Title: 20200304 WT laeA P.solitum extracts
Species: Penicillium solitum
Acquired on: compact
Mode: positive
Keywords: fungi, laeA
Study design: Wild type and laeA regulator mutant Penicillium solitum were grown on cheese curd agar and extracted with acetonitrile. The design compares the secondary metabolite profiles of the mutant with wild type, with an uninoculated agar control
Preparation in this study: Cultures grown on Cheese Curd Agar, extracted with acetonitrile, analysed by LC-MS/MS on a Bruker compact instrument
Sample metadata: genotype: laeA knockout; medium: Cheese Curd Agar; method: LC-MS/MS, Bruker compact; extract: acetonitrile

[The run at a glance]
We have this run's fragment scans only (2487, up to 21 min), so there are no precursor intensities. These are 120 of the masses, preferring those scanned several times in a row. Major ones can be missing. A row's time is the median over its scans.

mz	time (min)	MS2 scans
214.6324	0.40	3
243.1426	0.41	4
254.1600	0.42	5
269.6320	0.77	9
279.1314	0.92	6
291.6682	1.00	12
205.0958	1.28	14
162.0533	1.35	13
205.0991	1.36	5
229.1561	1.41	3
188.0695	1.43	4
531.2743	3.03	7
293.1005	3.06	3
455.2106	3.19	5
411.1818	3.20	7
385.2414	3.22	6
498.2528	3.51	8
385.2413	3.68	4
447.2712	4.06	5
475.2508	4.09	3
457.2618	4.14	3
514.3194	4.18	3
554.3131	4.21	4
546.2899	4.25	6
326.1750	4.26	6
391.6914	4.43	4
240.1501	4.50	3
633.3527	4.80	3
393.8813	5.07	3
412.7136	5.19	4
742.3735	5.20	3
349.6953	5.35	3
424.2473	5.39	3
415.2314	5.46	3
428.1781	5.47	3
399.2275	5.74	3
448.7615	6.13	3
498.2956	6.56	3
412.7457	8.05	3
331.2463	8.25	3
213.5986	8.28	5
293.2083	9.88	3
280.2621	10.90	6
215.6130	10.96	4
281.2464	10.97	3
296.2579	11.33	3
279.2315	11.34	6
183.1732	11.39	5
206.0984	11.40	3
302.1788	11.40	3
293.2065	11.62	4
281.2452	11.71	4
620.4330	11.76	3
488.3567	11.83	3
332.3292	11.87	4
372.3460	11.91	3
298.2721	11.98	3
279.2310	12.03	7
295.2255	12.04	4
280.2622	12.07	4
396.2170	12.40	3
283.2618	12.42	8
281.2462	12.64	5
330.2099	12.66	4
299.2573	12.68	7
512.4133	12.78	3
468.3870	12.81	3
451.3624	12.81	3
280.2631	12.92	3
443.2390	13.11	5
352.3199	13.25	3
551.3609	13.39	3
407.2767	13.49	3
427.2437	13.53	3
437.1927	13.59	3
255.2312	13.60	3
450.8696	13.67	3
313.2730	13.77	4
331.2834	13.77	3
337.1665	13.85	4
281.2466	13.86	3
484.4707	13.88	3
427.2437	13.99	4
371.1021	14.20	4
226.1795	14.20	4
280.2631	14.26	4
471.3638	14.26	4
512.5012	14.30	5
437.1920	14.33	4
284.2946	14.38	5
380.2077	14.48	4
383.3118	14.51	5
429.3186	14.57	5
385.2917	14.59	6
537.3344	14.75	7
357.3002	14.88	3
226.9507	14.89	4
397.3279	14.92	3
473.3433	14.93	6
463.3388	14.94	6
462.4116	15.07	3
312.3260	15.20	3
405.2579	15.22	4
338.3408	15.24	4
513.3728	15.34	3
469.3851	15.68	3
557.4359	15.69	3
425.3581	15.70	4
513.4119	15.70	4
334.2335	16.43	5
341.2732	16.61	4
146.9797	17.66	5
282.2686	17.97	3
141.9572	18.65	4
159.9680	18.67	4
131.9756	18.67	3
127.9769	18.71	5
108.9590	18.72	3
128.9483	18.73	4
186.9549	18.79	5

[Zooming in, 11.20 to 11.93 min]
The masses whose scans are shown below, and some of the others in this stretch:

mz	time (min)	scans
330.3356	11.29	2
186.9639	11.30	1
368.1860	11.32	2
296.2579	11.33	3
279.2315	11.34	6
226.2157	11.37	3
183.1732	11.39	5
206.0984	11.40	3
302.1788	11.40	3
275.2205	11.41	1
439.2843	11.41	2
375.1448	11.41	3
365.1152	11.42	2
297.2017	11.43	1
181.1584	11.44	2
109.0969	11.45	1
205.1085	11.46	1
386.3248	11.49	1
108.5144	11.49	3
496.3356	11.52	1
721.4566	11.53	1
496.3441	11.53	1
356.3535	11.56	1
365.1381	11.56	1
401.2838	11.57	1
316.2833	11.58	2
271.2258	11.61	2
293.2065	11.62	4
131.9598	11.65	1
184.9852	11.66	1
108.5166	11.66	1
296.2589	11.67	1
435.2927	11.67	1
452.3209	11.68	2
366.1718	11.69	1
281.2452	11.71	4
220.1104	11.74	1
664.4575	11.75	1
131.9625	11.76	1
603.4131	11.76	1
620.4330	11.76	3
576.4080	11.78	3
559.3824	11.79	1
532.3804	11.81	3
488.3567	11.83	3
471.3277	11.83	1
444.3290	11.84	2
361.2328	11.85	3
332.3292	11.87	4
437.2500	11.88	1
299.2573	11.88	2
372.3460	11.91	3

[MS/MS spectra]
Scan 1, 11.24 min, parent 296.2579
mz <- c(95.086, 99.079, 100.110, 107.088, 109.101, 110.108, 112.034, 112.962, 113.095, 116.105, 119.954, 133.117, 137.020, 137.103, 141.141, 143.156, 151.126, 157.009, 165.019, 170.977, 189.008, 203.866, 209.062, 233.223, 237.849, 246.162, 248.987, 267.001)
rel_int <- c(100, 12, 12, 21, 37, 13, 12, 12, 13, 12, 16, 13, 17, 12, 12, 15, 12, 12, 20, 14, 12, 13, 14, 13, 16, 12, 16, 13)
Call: Best ion formula, uncertain: C18H34NO2+. Some main peaks are unassigned, so the spectrum may be mixed.

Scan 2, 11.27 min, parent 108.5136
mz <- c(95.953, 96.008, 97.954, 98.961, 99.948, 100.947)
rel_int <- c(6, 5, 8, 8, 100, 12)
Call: Likely inorganic or metal-containing ion.

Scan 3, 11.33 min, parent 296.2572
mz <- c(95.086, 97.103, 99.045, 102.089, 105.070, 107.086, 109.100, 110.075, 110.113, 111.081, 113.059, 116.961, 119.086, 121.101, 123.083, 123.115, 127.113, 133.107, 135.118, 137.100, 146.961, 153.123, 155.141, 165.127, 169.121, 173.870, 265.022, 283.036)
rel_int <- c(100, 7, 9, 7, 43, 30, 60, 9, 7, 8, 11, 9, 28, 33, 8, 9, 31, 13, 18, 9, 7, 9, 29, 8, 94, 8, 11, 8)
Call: Best ion formula, uncertain: C18H34NO2+.
Fragment ions:
169.121 C10H17O2+
165.127 C11H17O+
135.118 C10H15+
127.113 C8H15O+
121.101 C9H13+
119.086 C9H11+
113.059 C6H9O2+
111.081 C7H11O+
109.100 C8H13+
107.086 C8H11+
105.070 C8H9+
99.045 C5H7O2+
95.086 C7H11+

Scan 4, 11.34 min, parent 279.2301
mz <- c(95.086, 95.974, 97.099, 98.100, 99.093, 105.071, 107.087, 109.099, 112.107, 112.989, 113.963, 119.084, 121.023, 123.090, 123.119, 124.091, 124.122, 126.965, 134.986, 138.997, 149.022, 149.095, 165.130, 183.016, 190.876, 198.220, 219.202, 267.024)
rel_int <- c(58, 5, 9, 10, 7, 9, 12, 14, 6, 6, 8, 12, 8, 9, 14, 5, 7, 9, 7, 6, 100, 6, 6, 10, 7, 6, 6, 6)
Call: Best ion formula, uncertain: C18H31O2+. Another ion of the same compound would help confirm this. Some main peaks are unassigned, so the spectrum may be mixed.

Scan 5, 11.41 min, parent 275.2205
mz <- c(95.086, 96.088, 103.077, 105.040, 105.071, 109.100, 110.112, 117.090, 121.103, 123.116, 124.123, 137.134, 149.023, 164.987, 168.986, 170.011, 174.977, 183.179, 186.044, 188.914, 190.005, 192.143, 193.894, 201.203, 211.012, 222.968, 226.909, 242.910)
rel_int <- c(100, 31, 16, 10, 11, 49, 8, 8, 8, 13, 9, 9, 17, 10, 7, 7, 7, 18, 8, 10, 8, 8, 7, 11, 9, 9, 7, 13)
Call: A weak lead: MG 12:0, C15H30O4, [M+H]+.
Fragment ions:
137.134 C10H17+
123.116 C9H15+
121.103 C9H13+
117.090 C6H13O2+
109.100 C8H13+
105.071 C8H9+
95.086 C7H11+

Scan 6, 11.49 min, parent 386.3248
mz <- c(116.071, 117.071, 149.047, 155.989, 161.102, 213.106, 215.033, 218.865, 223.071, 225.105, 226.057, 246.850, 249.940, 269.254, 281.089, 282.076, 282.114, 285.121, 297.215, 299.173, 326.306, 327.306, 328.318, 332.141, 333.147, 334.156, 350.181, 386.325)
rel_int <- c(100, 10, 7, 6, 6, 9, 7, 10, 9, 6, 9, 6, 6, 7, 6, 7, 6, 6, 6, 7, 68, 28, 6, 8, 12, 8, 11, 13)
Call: Best ion formula, uncertain: C22H44NO4+.
Fragment ions:
386.325 precursor
328.318 C20H42NO2+
326.306 C20H40NO2+
117.071 C9H9+
116.071 C5H10NO2+

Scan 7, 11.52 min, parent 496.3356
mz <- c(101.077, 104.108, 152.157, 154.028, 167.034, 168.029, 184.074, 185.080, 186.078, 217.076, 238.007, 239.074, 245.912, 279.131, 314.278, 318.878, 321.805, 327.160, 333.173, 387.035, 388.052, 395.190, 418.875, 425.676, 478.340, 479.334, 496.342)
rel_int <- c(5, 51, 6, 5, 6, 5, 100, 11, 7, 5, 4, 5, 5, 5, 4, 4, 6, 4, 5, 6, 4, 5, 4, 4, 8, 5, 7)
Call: Best ion formula, uncertain: C24H51NO7P+. Likely class: Glycerophospholipids.
Fragment ions:
496.342 precursor
327.160 C13H28O7P+
168.029 C7H6NO4+
167.034 C8H7O4+
104.108 C5H14NO+

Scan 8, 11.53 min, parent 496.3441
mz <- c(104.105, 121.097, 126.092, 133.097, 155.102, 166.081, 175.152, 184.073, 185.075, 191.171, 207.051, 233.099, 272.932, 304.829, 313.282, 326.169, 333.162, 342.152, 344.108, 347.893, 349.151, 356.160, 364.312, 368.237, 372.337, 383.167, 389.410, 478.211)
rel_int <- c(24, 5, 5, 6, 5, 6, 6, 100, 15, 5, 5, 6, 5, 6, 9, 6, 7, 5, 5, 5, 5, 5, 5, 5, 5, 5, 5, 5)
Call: Best ion formula, uncertain: C24H51NO7P+.
Fragment ions:
326.169 C13H29NO6P+
184.073 C5H15NO4P+
126.092 C7H12NO+
104.105 C5H14NO+

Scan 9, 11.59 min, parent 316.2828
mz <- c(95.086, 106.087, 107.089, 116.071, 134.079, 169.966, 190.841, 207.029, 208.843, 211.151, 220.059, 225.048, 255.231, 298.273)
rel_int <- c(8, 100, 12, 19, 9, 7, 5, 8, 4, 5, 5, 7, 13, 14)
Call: Likely formula C18H37NO3 ([M+H]+, ion C18H38NO3+).
Structure candidates for C18H37NO3 [M+H]+, most likely first:
N-[2-(2-hydroxyethoxy)ethyl]tetradecanamide, CCCCCCCCCCCCCC(=O)NCCOCCO (0.10)
N,N-bis(2-hydroxyethyl)tetradecanamide, CCCCCCCCCCCCCC(=O)N(CCO)CCO (0.10)
other (0.80)
Fragment ions:
298.273 C18H36NO2+
255.231 C16H31O2+
116.071 C5H10NO2+
106.087 C4H12NO2+
95.086 C7H11+

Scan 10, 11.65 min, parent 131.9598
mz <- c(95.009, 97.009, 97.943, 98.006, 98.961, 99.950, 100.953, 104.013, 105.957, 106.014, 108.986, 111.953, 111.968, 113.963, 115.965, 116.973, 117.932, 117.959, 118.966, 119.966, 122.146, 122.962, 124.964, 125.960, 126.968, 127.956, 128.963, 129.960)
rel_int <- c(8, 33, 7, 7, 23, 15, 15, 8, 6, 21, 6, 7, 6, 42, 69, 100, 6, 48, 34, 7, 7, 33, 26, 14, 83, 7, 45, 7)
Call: Likely inorganic or metal-containing ion.

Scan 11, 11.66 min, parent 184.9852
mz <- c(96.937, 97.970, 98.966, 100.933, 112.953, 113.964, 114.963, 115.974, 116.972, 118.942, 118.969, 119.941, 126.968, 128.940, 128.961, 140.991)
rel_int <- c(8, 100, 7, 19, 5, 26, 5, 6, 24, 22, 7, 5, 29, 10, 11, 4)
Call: Likely inorganic or metal-containing ion.

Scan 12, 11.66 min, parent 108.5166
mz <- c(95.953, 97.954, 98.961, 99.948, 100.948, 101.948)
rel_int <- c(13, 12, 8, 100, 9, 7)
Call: Likely inorganic or metal-containing ion.

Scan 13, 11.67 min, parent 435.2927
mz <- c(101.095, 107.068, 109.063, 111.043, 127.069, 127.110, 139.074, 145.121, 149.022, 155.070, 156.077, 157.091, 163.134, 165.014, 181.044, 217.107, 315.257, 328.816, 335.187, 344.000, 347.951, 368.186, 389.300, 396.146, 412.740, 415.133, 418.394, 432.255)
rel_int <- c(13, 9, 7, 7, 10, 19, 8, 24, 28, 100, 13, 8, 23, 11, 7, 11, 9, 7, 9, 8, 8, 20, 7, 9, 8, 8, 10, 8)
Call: Tentatively Bis[2-(2-butoxyethoxy)ethyl] hexandioate, CCCCOCCOCCOC(=O)CCCCC(=O)OCCOCCOCCCC or a related isomer (C22H42O8, [M+H]+). This scan alone may not settle the call.
Structure candidates for C22H42O8 [M+H]+, most likely first:
Bis[2-(2-butoxyethoxy)ethyl] hexandioate, CCCCOCCOCCOC(=O)CCCCC(=O)OCCOCCOCCCC (0.31)
CCCCCCCCCCCC(=O)OCC(O)C1OCC(OCCO)C1OCCO (0.07)
other (0.62)
Fragment ions:
217.107 C10H17O5+
163.134 C8H19O3+
155.070 C8H11O3+
149.022 C8H5O3+
145.121 C8H17O2+
139.074 C8H11O2+
127.110 C8H15O+
111.043 C6H7O2+
109.063 C7H9O+
107.068 C4H11O3+
101.095 C6H13O+

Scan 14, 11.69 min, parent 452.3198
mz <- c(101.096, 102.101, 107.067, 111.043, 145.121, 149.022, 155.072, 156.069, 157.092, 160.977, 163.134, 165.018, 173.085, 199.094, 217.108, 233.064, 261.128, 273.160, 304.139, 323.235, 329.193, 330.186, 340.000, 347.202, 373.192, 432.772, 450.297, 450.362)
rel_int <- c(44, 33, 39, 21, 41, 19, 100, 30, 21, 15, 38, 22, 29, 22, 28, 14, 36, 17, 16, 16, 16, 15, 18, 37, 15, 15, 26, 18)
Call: Elutes with scan 13, and together they fit one molecule, C22H42O8, as [M+H]+ there and [M+NH4]+ here. The ion is then C22H46NO8+.

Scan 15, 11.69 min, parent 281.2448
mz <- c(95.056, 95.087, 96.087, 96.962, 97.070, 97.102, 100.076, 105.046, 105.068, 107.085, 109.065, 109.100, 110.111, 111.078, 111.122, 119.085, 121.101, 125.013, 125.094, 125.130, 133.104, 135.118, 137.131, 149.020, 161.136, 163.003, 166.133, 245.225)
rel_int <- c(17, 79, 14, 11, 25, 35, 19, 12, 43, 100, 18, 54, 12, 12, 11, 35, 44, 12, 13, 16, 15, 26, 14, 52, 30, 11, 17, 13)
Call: Best ion formula, uncertain: C18H33O2+.
Fragment ions:
245.225 C18H29+
137.131 C10H17+
135.118 C10H15+
125.094 C8H13O+
121.101 C9H13+
119.085 C9H11+
109.100 C8H13+
109.065 C7H9O+
107.085 C8H11+
105.068 C8H9+
97.102 C7H13+
95.087 C7H11+

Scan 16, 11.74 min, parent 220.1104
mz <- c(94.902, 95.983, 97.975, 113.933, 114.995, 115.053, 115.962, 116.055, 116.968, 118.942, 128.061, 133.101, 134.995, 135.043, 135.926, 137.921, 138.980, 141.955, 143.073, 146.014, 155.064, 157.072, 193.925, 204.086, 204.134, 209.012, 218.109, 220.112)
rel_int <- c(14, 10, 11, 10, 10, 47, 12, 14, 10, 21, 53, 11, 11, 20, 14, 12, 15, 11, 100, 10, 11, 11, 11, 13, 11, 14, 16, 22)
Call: [M+H]+ of C16H13N; best candidate, uncertain: N-Phenyl-1-naphthylamine, c1ccc(Nc2cccc3ccccc23)cc1. Some main peaks are unassigned, so the spectrum may be mixed.

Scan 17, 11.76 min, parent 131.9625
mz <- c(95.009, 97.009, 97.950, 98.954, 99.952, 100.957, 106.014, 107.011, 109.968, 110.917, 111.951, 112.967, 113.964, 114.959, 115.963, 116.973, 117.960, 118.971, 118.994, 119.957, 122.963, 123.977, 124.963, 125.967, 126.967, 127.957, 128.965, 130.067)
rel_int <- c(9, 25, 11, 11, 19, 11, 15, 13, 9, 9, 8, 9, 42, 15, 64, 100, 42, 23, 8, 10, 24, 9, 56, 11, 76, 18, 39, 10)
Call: Likely inorganic or metal-containing ion.

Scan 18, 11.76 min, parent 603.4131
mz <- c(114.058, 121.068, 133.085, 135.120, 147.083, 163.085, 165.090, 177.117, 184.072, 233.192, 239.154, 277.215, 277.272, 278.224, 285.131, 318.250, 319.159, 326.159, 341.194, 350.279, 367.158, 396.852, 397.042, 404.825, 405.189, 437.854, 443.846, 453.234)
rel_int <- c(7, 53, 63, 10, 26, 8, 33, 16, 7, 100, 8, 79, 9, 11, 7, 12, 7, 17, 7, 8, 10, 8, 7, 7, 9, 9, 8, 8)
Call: Best ion formula, uncertain: C32H59O10+.
Structure candidates for C32H58O10 [M+H]+, most likely first:
Igepal CA, CC(C)(C)CC(C)(C)c1ccc(OCCOCCOCCOCCOCCOCCOCCOCCOCCO)cc1 (0.20)
CCCCCCCCc1ccc(OCCOCCOCCOCCOCCOCCOCCOCCOCCO)cc1 (0.11)
CC(C)CCCCCc1ccc(OCCOCCOCCOCCOCCOCCOCCOCCOCCO)cc1 (0.05)
other (0.64)
Fragment ions:
367.158 C15H27O10+
341.194 C18H29O6+
285.131 C14H21O6+
277.215 C18H29O2+
233.192 C16H25O+
165.090 C10H13O2+
133.085 C6H13O3+

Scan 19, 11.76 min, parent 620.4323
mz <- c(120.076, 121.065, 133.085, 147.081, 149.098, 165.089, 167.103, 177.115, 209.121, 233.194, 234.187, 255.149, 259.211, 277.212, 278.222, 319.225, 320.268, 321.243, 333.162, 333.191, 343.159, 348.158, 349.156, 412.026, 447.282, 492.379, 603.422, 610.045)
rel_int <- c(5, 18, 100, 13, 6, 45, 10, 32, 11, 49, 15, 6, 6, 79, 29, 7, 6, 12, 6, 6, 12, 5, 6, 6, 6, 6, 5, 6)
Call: Ion formula C32H62NO10+; adduct and structure open.
Fragment ions:
343.159 C13H27O10+
333.191 C16H29O7+
321.243 C20H33O3+
319.225 C20H31O3+
234.187 C15H24NO+
147.081 C10H11O+
133.085 C6H13O3+
121.065 C8H9O+

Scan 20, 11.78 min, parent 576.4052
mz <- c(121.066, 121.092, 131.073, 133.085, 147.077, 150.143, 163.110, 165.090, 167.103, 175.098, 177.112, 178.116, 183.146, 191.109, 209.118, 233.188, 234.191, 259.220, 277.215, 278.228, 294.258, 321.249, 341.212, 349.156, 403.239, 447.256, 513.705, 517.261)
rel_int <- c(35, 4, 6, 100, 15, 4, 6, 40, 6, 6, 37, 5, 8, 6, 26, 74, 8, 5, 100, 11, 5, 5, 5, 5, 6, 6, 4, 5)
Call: [M+NH4]+ of C30H54O9; best candidate, uncertain: Anapoe-X-114, CC(C)(C)CC(C)(C)c1ccc(OCCOCCOCCOCCOCCOCCOCCOCCO)cc1.
Structure candidates for C30H54O9 [M+NH4]+, most likely first:
Anapoe-X-114, CC(C)(C)CC(C)(C)c1ccc(OCCOCCOCCOCCOCCOCCOCCOCCO)cc1 (0.58)
other (0.42)
Fragment ions:
447.256 C22H39O9+
277.215 C18H29O2+
233.188 C16H25O+
209.118 C12H17O3+
177.112 C8H17O4+
175.098 C8H15O4+
165.090 C10H13O2+
163.110 C11H15O+
133.085 C6H13O3+
121.066 C8H9O+

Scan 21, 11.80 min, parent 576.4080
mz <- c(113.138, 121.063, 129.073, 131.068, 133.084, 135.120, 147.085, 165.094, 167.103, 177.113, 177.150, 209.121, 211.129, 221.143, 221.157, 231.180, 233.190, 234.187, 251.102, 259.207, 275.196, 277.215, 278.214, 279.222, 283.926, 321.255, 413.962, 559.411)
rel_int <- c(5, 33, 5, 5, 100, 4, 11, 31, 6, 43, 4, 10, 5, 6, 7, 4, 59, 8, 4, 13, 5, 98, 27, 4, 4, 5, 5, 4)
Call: Ion formula C30H58NO9+; adduct and structure open.
Fragment ions:
278.214 C17H28NO2+
277.215 C18H29O2+
259.207 C18H27O+
234.187 C15H24NO+
233.190 C16H25O+
177.150 C9H21O3+
177.113 C8H17O4+
133.084 C6H13O3+

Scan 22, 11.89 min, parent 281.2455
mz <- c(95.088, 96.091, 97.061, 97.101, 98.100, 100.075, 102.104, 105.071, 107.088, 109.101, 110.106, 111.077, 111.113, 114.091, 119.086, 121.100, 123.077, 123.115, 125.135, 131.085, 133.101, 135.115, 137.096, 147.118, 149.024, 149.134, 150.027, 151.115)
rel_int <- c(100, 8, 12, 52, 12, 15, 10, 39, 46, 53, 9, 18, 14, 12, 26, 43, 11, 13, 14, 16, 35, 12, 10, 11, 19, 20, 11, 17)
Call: Ion formula C18H33O2+; adduct and structure open. Some main peaks are unassigned, so the spectrum may be mixed.

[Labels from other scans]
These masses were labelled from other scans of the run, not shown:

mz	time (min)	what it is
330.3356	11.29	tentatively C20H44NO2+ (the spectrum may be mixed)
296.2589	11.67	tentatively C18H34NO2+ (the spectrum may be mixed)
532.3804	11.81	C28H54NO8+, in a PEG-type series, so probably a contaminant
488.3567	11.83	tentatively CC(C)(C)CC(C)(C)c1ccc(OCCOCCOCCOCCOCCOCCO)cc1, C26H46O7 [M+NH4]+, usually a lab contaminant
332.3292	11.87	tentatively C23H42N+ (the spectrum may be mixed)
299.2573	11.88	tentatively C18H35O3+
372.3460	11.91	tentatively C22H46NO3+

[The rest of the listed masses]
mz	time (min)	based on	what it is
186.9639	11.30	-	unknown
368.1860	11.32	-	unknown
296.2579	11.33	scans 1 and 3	tentatively C18H34NO2+ (the spectrum may be mixed)
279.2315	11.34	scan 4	tentatively C18H31O2+ (the spectrum may be mixed)
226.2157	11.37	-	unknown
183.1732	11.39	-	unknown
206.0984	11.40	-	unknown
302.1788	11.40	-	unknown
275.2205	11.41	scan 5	tentatively MG 12:0, C15H30O4 [M+H]+
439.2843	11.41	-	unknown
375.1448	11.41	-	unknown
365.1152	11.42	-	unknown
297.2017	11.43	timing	probably [M+Na]+ of the molecule that gives 275.2205 (tentatively MG 12:0)
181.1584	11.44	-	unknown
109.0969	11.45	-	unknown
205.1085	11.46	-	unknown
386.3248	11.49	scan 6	tentatively C22H44NO4+
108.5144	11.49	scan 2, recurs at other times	probably an inorganic or metal-containing ion (perhaps background, or a peak's tail)
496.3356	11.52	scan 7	tentatively C24H51NO7P+
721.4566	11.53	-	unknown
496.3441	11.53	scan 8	tentatively C24H51NO7P+
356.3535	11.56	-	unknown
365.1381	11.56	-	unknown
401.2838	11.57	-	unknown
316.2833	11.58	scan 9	probably C18H37NO3 [M+H]+
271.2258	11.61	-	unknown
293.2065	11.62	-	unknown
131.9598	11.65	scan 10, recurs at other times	probably an inorganic or metal-containing ion (perhaps background, or a peak's tail)
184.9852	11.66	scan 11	probably an inorganic or metal-containing ion
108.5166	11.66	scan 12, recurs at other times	probably an inorganic or metal-containing ion (perhaps background, or a peak's tail)
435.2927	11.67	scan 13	tentatively Bis[2-(2-butoxyethoxy)ethyl] hexandioate or an isomer, C22H42O8 [M+H]+, usually a lab contaminant
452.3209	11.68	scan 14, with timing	probably [M+NH4]+ of the molecule that gives 435.2927 (tentatively Bis[2-(2-butoxyethoxy)ethyl] hexandioate or an isomer), usually a lab contaminant
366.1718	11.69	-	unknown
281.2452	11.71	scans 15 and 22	tentatively C18H33O2+
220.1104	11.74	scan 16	tentatively N-Phenyl-1-naphthylamine, C16H13N [M+H]+ (the spectrum may be mixed), usually a lab contaminant
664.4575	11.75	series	likely an ethoxylated polymer, one of a series with steps of C2H4O
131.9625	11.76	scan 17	probably an inorganic or metal-containing ion
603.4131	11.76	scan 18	tentatively C32H59O10+
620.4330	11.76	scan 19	C32H62NO10+, in a PEG-type series, so probably a contaminant
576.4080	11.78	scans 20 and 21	tentatively Anapoe-X-114, C30H54O9 [M+NH4]+, usually a lab contaminant
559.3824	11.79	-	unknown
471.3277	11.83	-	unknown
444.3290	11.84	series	likely an ethoxylated polymer, one of a series with steps of C2H4O
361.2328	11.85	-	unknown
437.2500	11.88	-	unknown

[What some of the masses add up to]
- At 11.41 min, 2 masses probably come from one molecule, tentatively MG 12:0 (C15H30O4): 275.2205 [M+H]+ and 297.2017 [M+Na]+.
- At 11.67 min, 2 masses probably come from one molecule, tentatively Bis[2-(2-butoxyethoxy)ethyl] hexandioate or an isomer (C22H42O8), usually a lab contaminant: 435.2927 [M+H]+ and 452.3209 [M+NH4]+.